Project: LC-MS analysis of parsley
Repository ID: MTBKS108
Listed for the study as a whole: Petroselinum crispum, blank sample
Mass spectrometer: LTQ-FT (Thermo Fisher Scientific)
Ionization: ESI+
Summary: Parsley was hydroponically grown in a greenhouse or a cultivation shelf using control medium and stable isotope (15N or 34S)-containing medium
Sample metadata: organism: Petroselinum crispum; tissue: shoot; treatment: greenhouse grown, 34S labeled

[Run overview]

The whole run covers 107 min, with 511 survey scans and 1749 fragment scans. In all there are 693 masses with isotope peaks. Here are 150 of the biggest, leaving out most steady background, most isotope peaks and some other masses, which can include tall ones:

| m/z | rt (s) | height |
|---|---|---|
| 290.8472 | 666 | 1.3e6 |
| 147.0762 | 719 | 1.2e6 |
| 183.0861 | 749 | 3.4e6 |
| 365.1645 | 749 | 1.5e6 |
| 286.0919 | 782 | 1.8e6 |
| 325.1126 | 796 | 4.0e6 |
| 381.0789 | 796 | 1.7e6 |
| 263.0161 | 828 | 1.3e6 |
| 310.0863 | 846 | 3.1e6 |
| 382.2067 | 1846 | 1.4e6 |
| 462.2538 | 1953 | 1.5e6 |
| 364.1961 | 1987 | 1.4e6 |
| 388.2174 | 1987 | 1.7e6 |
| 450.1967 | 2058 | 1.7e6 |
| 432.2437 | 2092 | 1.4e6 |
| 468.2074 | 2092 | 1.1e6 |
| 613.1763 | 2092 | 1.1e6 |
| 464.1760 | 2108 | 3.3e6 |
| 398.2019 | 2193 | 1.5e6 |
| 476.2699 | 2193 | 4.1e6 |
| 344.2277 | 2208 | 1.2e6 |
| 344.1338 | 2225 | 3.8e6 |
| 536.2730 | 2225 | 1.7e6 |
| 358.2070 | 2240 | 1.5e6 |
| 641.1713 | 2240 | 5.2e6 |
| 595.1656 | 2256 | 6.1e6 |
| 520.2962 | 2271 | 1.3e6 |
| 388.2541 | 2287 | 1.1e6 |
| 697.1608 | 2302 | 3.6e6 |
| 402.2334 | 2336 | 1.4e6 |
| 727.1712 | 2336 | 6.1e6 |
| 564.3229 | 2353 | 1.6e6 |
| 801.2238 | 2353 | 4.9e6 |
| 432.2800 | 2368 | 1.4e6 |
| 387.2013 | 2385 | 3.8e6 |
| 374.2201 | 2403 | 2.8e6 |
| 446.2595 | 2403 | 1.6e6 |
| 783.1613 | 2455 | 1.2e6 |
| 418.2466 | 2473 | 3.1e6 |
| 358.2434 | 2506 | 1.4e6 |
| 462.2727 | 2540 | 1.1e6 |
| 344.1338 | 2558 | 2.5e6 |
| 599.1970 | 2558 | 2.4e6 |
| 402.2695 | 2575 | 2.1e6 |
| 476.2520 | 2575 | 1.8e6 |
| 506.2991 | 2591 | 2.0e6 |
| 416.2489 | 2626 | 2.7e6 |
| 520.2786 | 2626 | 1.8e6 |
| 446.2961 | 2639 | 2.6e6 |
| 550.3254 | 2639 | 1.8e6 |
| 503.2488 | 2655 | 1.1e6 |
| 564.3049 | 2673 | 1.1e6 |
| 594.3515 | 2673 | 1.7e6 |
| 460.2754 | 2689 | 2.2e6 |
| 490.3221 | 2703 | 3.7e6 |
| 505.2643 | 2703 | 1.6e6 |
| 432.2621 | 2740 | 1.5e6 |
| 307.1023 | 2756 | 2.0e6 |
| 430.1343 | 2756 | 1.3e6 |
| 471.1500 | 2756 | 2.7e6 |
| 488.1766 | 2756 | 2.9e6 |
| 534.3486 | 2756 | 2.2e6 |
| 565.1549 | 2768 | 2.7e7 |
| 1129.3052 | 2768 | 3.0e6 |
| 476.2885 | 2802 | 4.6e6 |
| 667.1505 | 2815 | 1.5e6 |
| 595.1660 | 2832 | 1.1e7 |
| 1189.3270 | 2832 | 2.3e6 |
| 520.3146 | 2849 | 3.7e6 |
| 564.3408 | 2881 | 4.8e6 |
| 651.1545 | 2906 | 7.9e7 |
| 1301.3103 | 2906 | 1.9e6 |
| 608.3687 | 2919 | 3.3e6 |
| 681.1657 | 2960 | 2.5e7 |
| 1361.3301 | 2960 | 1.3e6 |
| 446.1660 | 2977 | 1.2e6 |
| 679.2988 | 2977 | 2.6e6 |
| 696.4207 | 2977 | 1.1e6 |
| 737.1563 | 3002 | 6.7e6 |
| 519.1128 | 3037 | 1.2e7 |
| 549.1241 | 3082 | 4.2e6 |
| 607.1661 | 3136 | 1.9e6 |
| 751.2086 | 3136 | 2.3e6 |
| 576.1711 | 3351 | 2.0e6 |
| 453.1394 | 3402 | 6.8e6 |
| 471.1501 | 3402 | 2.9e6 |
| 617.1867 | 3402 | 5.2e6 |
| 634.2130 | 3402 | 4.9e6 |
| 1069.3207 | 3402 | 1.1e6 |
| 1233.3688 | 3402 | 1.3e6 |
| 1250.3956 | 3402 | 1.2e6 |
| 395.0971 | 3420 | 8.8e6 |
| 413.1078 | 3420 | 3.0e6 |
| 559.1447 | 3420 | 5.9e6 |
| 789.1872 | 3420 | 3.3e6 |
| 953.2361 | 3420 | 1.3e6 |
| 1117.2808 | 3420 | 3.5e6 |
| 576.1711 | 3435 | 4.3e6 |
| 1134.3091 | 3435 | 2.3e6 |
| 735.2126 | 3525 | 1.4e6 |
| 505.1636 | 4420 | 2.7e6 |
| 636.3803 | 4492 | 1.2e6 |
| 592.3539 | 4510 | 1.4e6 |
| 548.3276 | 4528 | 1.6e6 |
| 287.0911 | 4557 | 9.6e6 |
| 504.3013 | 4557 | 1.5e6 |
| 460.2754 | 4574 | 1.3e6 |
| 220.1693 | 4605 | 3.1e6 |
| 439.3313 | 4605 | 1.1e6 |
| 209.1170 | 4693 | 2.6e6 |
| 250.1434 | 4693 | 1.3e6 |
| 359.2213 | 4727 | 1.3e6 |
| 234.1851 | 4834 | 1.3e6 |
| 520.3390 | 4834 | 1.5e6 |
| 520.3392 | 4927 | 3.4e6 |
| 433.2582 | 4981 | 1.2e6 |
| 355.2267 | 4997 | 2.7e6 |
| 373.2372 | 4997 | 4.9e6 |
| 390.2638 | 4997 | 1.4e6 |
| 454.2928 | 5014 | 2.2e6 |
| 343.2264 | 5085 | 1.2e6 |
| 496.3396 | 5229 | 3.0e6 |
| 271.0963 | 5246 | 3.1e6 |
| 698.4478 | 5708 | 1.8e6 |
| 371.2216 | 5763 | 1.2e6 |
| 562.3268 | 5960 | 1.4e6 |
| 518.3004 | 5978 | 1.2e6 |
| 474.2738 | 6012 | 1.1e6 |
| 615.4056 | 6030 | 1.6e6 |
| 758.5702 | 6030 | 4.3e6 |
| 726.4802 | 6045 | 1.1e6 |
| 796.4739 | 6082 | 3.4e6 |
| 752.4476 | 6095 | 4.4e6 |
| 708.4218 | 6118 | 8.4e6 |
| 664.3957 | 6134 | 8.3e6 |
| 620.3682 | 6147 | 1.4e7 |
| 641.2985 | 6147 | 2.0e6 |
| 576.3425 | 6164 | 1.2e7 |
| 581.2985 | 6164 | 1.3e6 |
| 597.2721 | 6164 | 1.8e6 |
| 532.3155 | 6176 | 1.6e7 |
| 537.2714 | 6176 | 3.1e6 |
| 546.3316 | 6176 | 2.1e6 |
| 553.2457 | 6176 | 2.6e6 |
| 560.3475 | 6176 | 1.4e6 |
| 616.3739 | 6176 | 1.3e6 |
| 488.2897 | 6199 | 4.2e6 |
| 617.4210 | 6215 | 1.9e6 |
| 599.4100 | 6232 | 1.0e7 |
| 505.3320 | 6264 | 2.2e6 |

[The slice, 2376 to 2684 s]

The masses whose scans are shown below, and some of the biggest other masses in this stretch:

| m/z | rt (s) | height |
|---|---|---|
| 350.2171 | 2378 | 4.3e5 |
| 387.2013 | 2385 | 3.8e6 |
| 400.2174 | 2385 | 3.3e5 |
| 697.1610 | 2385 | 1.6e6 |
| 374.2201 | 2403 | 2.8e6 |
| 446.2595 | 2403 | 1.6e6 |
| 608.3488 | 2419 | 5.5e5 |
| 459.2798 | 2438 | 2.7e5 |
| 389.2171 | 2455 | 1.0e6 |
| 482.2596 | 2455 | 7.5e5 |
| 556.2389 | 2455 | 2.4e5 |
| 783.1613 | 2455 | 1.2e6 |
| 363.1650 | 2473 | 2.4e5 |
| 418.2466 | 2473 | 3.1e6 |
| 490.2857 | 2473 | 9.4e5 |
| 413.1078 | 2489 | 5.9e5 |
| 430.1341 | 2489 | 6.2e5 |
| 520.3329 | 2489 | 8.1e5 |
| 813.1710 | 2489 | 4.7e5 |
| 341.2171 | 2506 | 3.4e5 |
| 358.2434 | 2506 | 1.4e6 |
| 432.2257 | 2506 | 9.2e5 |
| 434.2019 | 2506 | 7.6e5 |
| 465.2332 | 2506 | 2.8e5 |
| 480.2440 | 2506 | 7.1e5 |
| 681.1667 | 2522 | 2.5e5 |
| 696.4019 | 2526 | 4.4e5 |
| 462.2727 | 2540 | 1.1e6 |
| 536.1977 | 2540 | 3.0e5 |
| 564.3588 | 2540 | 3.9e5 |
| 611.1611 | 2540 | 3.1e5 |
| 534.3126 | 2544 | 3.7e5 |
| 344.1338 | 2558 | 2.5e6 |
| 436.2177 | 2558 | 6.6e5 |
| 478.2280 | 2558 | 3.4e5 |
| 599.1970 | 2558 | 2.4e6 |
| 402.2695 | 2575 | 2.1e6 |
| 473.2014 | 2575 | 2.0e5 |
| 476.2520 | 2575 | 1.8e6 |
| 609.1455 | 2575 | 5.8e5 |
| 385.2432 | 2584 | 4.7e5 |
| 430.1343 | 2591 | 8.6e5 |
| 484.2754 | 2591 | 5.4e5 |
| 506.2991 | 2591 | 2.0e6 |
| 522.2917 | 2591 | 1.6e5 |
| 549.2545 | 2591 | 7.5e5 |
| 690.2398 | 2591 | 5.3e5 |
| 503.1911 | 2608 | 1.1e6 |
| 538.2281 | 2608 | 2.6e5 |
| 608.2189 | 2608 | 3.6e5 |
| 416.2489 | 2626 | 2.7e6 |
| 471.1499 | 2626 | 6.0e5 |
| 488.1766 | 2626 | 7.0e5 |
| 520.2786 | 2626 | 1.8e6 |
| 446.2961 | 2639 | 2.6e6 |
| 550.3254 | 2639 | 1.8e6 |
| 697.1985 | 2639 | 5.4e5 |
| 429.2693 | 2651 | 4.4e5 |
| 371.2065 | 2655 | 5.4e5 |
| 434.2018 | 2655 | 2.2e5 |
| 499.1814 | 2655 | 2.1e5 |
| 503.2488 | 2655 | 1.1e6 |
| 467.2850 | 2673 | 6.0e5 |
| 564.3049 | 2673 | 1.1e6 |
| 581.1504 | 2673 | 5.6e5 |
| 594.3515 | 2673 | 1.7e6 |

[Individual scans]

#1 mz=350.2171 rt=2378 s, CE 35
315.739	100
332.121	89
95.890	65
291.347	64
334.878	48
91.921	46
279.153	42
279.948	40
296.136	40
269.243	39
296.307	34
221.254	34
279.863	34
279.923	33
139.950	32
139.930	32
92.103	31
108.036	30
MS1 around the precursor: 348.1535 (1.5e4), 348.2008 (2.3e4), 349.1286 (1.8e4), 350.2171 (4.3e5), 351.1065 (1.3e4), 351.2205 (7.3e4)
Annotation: Best ion formula, uncertain: C16H32NO7+. Another ion of the same compound would help confirm this. Some main peaks are unassigned, so the spectrum may be mixed.

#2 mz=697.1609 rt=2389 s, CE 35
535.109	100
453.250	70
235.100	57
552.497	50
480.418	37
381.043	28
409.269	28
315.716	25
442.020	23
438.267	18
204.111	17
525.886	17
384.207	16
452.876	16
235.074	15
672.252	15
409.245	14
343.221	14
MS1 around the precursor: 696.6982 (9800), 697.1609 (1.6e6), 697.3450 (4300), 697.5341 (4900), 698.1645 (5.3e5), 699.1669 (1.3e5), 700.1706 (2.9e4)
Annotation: Best ion formula, uncertain: C30H33O19+. This scan alone may not settle the call. Some main peaks are unassigned, so the spectrum may be mixed.

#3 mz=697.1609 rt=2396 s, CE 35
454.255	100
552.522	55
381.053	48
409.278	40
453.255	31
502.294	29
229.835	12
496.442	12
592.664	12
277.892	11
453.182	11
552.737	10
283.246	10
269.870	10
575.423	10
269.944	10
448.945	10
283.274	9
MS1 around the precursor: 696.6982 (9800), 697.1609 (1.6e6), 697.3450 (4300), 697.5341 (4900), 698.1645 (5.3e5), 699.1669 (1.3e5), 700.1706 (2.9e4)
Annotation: Best ion formula, uncertain: C30H33O19+. This scan alone may not settle the call. Some main peaks are unassigned, so the spectrum may be mixed.

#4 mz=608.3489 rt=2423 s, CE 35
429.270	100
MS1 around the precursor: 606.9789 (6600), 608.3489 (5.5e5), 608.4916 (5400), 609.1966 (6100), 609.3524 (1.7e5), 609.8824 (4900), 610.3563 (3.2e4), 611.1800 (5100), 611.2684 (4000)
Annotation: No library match. Formula candidates: C25H54NO15+ 0.70. If right, neutral C25H50O15, [M+NH4]+.

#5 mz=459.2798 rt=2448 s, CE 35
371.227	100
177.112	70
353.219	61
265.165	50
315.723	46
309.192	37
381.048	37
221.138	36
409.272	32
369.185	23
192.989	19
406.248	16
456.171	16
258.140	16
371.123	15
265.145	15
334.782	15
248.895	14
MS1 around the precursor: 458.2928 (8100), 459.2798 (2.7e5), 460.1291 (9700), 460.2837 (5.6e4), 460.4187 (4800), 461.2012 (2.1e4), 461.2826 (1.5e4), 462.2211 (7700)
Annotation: [M+H]+ of C20H42O11; best candidate, uncertain: decaethylene glycol, OCCOCCOCCOCCOCCOCCOCCOCCOCCOCCO. Some main peaks are unassigned, so the spectrum may be mixed.

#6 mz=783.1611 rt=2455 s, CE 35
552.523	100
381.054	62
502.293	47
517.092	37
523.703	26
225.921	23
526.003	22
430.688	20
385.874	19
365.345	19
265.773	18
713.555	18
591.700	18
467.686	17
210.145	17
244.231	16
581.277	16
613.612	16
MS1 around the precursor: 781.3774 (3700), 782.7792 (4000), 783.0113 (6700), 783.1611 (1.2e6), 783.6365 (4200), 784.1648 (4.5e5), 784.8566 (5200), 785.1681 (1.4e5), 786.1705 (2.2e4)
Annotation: Best ion formula, uncertain: C33H35O22+. This scan alone may not settle the call. Some main peaks are unassigned, so the spectrum may be mixed.

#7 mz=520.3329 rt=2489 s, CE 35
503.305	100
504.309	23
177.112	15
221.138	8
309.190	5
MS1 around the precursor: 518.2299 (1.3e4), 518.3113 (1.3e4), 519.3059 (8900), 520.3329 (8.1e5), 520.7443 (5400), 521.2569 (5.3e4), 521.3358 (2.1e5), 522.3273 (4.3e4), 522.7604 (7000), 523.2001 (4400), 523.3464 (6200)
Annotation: [M+NH4]+ of C22H46O12, probably undecaethylene glycol, OCCOCCOCCOCCOCCOCCOCCOCCOCCOCCOCCO. Confidence 0.80. Likely class: Organooxygen compounds. This scan alone may not settle the call.
Peak formulas, by exact mass:
- 177.112 C8H17O4+ (piece *CCOCCOCCOCCO)
- 221.138 C10H21O5+ (piece *CCOCCOCCOCCOCCO)
- 503.305 C22H47O12+ (loss of NH3)
Ranked candidates for C22H46O12 [M+NH4]+:
- undecaethylene glycol, OCCOCCOCCOCCOCCOCCOCCOCCOCCOCCOCCO 80%
- other 20%

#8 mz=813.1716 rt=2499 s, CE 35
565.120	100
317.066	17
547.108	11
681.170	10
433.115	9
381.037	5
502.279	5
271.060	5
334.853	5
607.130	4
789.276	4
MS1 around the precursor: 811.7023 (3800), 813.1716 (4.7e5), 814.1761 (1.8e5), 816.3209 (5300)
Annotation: Best ion formula, uncertain: C34H37O23+. Confidence 0.58.
Peak formulas, by exact mass:
- 271.060 C15H11O5+
- 317.066 C16H13O7+
- 433.115 C21H21O10+
- 547.108 C25H23O14+
- 565.120 C25H25O15+
- 607.130 C27H27O16+

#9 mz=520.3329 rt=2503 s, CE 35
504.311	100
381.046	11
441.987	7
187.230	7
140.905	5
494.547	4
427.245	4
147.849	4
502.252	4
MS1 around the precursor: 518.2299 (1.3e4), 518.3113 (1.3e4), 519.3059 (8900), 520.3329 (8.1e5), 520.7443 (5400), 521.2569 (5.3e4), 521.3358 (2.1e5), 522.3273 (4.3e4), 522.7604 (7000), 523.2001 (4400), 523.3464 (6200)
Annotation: Ion formula C22H50NO12+; adduct and structure open. This scan alone may not settle the call.

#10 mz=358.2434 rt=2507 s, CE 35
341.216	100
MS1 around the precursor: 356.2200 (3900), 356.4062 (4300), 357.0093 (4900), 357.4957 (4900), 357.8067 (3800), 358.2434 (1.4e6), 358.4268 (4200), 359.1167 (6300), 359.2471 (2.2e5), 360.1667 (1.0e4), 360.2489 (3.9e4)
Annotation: Ion formula C15H36NO8+; adduct and structure open. Another ion of the same compound would help confirm this. Confidence 0.97.
Peak formulas, by exact mass:
- 341.216 C15H33O8+ (loss of NH3)

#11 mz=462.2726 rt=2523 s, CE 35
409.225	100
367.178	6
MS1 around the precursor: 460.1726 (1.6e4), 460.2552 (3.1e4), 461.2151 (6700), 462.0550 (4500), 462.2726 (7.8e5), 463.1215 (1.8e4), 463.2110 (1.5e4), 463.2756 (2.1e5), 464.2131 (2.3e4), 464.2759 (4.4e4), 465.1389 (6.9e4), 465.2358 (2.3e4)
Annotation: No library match. Formula candidates: C23H41KN3O4+ 0.12.

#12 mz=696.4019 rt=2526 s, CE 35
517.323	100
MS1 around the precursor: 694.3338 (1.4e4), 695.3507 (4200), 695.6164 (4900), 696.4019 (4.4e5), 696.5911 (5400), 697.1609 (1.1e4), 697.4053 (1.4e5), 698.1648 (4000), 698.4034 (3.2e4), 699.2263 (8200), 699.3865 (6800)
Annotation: Best formula C29H58O17 as [M+NH4]+; not identified further.
Peak formulas, by exact mass:
- 517.323 C23H49O12+ (loss of C6H13NO5)

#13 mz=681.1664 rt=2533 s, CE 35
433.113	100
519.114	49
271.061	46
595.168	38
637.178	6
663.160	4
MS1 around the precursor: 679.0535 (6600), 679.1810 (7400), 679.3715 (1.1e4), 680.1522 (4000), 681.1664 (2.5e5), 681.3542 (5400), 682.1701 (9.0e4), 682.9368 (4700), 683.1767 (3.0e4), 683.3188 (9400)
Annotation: Likely formula C30H32O18 ([M+H]+, ion C30H33O18+). Confidence 0.99.
Peak formulas, by exact mass:
- 271.061 C15H11O5+
- 433.113 C21H21O10+
- 519.114 C24H23O13+ (loss of C6H10O5)
- 595.168 C27H31O15+ (loss of C3H2O3)
- 637.178 C29H33O16+ (loss of CO2)
Ranked candidates for C30H32O18 [M+H]+:
- O=C(O)CC(=O)OCC1OC(Oc2cc(O)c3c(=O)cc(-c4ccc(OC5OC(CO)C(O)C(O)C5O)cc4)oc3c2)C(O)C(O)C1O (in silico) 16%
- O=C(O)CC(=O)OCC1OC(Oc2ccc(-c3cc(=O)c4c(O)cc(OC5OC(CO)C(O)C(O)C5O)cc4o3)cc2)C(O)C(O)C1O 13%
- other 71%

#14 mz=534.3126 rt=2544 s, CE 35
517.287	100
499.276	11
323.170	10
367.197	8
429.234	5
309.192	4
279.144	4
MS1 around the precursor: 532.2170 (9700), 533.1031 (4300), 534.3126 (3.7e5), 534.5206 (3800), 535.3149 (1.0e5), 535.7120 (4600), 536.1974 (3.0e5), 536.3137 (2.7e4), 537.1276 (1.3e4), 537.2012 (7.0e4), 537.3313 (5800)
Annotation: Best ion formula, uncertain: C22H48NO13+. Confidence 0.69.
Peak formulas, by exact mass:
- 279.144 C12H23O7+
- 309.192 C14H29O7+
- 429.234 C18H37O11+ (loss of C4H11NO2)
- 499.276 C22H43O12+ (loss of H2O + NH3)
- 517.287 C22H45O13+ (loss of NH3)

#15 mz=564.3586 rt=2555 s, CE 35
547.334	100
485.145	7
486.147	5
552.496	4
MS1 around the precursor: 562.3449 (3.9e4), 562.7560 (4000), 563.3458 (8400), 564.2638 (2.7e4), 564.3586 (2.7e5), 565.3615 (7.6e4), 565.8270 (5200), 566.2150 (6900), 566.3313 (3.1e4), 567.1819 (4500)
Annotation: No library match. Formula candidates: C37H46N3O2+ 0.19. Neutral losses: NH3 to 547.334.

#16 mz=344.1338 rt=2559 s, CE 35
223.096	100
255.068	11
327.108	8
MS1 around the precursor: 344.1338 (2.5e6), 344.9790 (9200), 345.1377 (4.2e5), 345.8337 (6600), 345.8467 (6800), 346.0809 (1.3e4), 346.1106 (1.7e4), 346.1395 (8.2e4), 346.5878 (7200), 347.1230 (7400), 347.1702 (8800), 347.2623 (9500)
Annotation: Ion formula C15H22NO8+; adduct and structure open. Confidence 0.99.
Peak formulas, by exact mass:
- 223.096 C12H15O4+ (loss of C3H7NO4)
- 327.108 C15H19O8+ (loss of NH3)

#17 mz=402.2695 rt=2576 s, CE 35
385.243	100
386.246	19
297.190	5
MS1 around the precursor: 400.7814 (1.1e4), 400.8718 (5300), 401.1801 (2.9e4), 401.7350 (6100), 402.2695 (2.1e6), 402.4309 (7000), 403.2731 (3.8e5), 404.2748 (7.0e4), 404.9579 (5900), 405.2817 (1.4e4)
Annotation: [M+NH4]+ of C17H36O9; best candidate, uncertain: COCCOCCOCCOCCOCCOCCOCCOCCO. Confidence 0.51.
Peak formulas, by exact mass:
- 297.190 C13H29O7+ (loss of C4H11NO2)
- 385.243 C17H37O9+ (loss of NH3)
Ranked candidates for C17H36O9 [M+NH4]+:
- COCCOCCOCCOCCOCCOCCOCCOCCO 51%
- other 49%

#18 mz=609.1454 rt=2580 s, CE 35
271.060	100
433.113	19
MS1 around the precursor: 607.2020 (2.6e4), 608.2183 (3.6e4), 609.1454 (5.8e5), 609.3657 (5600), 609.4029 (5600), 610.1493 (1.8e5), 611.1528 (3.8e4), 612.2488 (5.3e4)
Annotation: Best ion formula, uncertain: C27H29O16+. Confidence 0.65.
Peak formulas, by exact mass:
- 271.060 C15H11O5+
- 433.113 C21H21O10+ (loss of C6H8O6)
Ranked candidates for C27H28O16 [M+H]+:
- Apigenin 7-glucuronosyl-glucoside, O=C(O)C1OC(OCC2OC(Oc3cc(O)c4c(=O)cc(-c5ccc(O)cc5)oc4c3)C(O)C(O)C2O)C(O)C(O)C1O 39%
- other 61%

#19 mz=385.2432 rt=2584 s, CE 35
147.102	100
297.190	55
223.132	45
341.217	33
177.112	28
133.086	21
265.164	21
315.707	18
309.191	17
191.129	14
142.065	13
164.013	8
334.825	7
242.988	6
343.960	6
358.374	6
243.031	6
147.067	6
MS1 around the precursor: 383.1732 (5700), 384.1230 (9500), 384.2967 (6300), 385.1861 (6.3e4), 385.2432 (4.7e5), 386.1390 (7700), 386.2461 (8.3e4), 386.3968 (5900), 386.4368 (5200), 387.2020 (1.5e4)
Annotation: Likely formula C17H36O9 ([M+H]+, ion C17H37O9+). Confidence 0.74.
Peak formulas, by exact mass:
- 133.086 C6H13O3+
- 147.102 C7H15O3+
- 177.112 C8H17O4+
- 191.129 C9H19O4+ (loss of C8H18O5)
- 265.164 C12H25O6+ (loss of C5H12O3)
- 297.190 C13H29O7+ (loss of C4H8O2)
- 309.191 C14H29O7+ (loss of C3H8O2)
- 341.217 C15H33O8+ (loss of C2H4O)
Ranked candidates for C17H36O9 [M+H]+:
- COCCOCCOCCOCCOCCOCCOCCOCCO 46%
- OCCOCCCOCCOCCOCCOCCOCCOCCO (in silico) 4%
- other 50%

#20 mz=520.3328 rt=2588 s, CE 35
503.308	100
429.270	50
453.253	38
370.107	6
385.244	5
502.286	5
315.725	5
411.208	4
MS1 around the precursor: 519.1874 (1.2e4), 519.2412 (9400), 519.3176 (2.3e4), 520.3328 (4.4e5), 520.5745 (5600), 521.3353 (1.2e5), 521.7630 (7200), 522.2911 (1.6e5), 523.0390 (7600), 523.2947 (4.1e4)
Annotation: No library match. No confident formula. Neutral losses: NH3 to 503.308, C3H9NO2 to 429.270.

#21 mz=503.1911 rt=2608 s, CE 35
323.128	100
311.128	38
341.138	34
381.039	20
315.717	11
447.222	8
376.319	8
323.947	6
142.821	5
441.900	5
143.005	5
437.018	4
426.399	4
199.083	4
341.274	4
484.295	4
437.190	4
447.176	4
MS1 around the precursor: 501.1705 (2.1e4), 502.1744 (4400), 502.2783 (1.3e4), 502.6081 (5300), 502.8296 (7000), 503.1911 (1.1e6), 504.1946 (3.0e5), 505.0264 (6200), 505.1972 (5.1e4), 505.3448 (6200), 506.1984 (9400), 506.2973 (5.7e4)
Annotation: Best ion formula, uncertain: C26H31O10+. Confidence 0.71.
Peak formulas, by exact mass:
- 311.128 C19H19O4+ (loss of C7H12O6)
- 323.128 C20H19O4+ (loss of C6H12O6)
- 341.138 C20H21O5+ (loss of C6H10O5)

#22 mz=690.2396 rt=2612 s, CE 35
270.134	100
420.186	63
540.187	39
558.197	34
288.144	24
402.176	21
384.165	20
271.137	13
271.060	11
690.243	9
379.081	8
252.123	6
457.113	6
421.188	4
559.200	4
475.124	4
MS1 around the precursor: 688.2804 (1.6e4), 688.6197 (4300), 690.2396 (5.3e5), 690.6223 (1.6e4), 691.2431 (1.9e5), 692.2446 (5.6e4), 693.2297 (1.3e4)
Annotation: Likely formula C33H39NO15 ([M+H]+, ion C33H40NO15+). Confidence 0.97.
Peak formulas, by exact mass:
- 252.123 C13H18NO4+
- 270.134 C13H20NO5+
- 271.060 C15H11O5+
- 288.144 C13H22NO6+
- 379.081 C21H15O7+
- 384.165 C18H26NO8+
- 402.176 C18H28NO9+
- 420.186 C18H30NO10+
- 457.113 C23H21O10+
- 475.124 C23H23O11+
- 540.187 C28H30NO10+ (loss of C5H10O5)
- 558.197 C28H32NO11+ (loss of C5H8O4)
- 690.243 C33H40NO15+ (precursor)

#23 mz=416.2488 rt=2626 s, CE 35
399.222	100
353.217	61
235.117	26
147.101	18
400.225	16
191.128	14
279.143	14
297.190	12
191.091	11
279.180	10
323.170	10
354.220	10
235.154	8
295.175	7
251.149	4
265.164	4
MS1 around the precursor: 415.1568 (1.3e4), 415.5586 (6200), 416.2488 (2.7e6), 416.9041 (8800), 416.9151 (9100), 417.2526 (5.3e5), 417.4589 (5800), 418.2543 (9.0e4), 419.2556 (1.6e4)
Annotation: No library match. Formula candidates: C17H38NO10+ 0.88. If right, neutral C17H34O10, [M+NH4]+. Under C17H38NO10+: assigned product ions: 399.222 C17H35O10+, 353.217 C16H33O8+, 323.170 C14H27O8+, 297.190 C13H29O7+, 295.175 C13H27O7+, 279.180 C13H27O6+, 265.164 C12H25O6+, 251.149 C11H23O6+, 235.154 C11H23O5+, 191.128 C9H19O4+, 191.091 C8H15O5+, 147.101 C7H15O3+. Neutral losses: NH3 to 399.222.

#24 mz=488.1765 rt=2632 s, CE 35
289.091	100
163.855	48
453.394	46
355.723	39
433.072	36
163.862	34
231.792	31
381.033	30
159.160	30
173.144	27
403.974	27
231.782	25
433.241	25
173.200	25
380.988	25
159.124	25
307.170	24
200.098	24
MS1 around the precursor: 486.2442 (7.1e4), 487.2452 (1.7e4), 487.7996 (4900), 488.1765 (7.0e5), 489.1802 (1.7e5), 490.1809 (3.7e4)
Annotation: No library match. No confident formula.

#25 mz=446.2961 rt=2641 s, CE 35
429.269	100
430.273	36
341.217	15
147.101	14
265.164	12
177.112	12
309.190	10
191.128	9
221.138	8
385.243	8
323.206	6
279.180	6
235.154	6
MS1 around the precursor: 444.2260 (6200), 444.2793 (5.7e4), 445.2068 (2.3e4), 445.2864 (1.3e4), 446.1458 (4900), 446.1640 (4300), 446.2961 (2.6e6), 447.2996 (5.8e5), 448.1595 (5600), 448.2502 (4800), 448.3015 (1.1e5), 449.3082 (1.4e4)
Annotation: Best ion formula, uncertain: C19H44NO10+. Another ion of the same compound would help confirm this. Confidence 0.74.
Peak formulas, by exact mass:
- 147.101 C7H15O3+
- 177.112 C8H17O4+
- 191.128 C9H19O4+
- 221.138 C10H21O5+
- 235.154 C11H23O5+
- 341.217 C15H33O8+ (loss of C4H11NO2)
- 385.243 C17H37O9+ (loss of C2H7NO)
- 429.269 C19H41O10+ (loss of NH3)

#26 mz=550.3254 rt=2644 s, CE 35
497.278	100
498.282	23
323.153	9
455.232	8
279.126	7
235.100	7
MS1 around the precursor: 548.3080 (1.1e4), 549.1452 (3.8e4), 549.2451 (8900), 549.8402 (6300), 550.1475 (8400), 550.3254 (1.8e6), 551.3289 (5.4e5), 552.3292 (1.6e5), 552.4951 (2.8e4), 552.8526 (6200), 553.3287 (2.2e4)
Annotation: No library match. Formula candidates: C30H45N3NaO5+ 0.10.

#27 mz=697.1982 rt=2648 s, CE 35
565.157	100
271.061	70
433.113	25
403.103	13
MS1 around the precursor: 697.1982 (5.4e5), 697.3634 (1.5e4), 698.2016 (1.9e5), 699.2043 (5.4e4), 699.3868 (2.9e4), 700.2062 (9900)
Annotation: Likely formula C31H36O18 ([M+H]+, ion C31H37O18+). Confidence 0.96.
Peak formulas, by exact mass:
- 271.061 C15H11O5+
- 403.103 C20H19O9+
- 433.113 C21H21O10+
- 565.157 C26H29O14+ (loss of C5H8O4)

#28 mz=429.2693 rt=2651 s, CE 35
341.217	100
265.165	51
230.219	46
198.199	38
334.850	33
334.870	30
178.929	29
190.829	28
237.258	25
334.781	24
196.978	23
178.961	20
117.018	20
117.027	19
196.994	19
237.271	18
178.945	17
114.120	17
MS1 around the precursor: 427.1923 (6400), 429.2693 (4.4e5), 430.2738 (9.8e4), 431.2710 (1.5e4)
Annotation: Best ion formula, uncertain: C19H41O10+. This scan alone may not settle the call. Some main peaks are unassigned, so the spectrum may be mixed.

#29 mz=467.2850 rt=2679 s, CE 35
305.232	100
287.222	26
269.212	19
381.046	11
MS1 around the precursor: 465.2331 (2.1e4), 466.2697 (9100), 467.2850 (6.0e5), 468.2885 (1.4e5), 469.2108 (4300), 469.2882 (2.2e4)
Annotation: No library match. Formula candidates: C22H43O10+ 0.55. If right, neutral C22H42O10, [M+H]+. Under C22H43O10+: peaks explained: 305.232 C16H33O5+, 287.222 C16H31O4+, 269.212 C16H29O3+. Neutral losses: C6H10O5 to 305.232, C6H12O6 to 287.222.

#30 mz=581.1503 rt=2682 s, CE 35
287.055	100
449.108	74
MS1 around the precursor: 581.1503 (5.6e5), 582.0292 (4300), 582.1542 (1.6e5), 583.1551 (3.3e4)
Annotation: Ion formula C26H29O15+; adduct and structure open. Confidence 0.99.
Peak formulas, by exact mass:
- 287.055 C15H11O6+
- 449.108 C21H21O11+ (loss of C5H8O4)

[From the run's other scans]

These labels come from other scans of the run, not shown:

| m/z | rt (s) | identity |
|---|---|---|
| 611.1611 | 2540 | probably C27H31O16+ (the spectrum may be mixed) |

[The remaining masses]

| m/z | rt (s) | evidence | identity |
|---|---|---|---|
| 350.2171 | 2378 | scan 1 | tentatively C16H32NO7+ (the spectrum may be mixed) |
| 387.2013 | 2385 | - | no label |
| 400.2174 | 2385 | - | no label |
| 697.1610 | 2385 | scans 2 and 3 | tentatively C30H33O19+ (the spectrum may be mixed) |
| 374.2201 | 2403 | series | likely a PEG-type polymer or detergent, one of a series with steps of C2H4O |
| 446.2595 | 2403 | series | likely a PEG-type polymer or detergent, one of a series with steps of C2H4O |
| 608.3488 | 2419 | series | likely a PEG-type polymer or detergent, one of a series with steps of C2H4O |
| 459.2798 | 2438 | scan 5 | tentatively decaethylene glycol, C20H42O11 [M+H]+ (the spectrum may be mixed), usually a lab contaminant |
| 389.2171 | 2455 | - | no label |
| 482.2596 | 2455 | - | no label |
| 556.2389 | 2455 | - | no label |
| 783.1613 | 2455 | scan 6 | tentatively C33H35O22+ (the spectrum may be mixed) |
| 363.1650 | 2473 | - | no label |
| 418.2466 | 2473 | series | likely a PEG-type polymer or detergent, one of a series with steps of C2H4O |
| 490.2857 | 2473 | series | likely a PEG-type polymer or detergent, one of a series with steps of C2H4O |
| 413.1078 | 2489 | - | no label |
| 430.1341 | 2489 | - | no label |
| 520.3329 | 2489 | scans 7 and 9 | likely undecaethylene glycol, C22H46O12 [M+NH4]+, usually a lab contaminant |
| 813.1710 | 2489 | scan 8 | tentatively C34H37O23+ |
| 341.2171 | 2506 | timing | probably an in-source fragment of the molecule that gives 358.2434 (C15H36NO8+), in a PEG-type series, so probably a contaminant |
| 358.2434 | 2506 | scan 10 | probably C15H36NO8+, in a PEG-type series, so probably a contaminant |
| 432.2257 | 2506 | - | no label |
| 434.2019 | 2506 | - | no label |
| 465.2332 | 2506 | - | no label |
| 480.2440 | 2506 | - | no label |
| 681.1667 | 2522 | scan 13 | probably C30H32O18 [M+H]+ |
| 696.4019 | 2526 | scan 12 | probably C29H58O17 [M+NH4]+ |
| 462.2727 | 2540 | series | likely a PEG-type polymer or detergent, one of a series with steps of C2H4O |
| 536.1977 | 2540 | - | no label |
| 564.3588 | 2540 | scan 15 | no label |
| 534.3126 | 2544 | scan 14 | tentatively C22H48NO13+ |
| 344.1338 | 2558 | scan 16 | C15H22NO8+ |
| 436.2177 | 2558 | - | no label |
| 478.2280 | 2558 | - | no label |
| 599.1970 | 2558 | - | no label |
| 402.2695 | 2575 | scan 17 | tentatively COCCOCCOCCOCCOCCOCCOCCOCCO, C17H36O9 [M+NH4]+, usually a lab contaminant |
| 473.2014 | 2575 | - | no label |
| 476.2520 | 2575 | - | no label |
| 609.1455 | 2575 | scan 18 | tentatively C27H29O16+ |
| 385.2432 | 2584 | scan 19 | probably C17H36O9 [M+H]+ |
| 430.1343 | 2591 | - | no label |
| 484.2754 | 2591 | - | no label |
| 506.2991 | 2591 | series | likely a PEG-type polymer or detergent, one of a series with steps of C2H4O |
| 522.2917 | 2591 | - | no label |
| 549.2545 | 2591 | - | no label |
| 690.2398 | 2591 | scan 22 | probably C33H39NO15 [M+H]+ |
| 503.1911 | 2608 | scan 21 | tentatively C26H31O10+ |
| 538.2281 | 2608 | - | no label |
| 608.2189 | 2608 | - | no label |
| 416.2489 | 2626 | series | likely a PEG-type polymer or detergent, one of a series with steps of C2H4O |
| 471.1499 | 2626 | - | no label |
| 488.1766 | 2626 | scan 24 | no label |
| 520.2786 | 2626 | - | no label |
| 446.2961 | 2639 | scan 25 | tentatively C19H44NO10+, in a PEG-type series, so probably a contaminant |
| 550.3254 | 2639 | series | likely a PEG-type polymer or detergent, one of a series with steps of C2H4O |
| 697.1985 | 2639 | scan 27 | probably C31H36O18 [M+H]+ |
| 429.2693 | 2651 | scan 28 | tentatively C19H41O10+ (the spectrum may be mixed) |
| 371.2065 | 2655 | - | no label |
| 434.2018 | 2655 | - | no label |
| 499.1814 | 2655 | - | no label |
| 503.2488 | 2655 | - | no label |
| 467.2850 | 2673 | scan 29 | no label |
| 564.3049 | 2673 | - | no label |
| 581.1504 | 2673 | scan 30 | C26H29O15+ |
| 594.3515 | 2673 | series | likely a PEG-type polymer or detergent, one of a series with steps of C2H4O |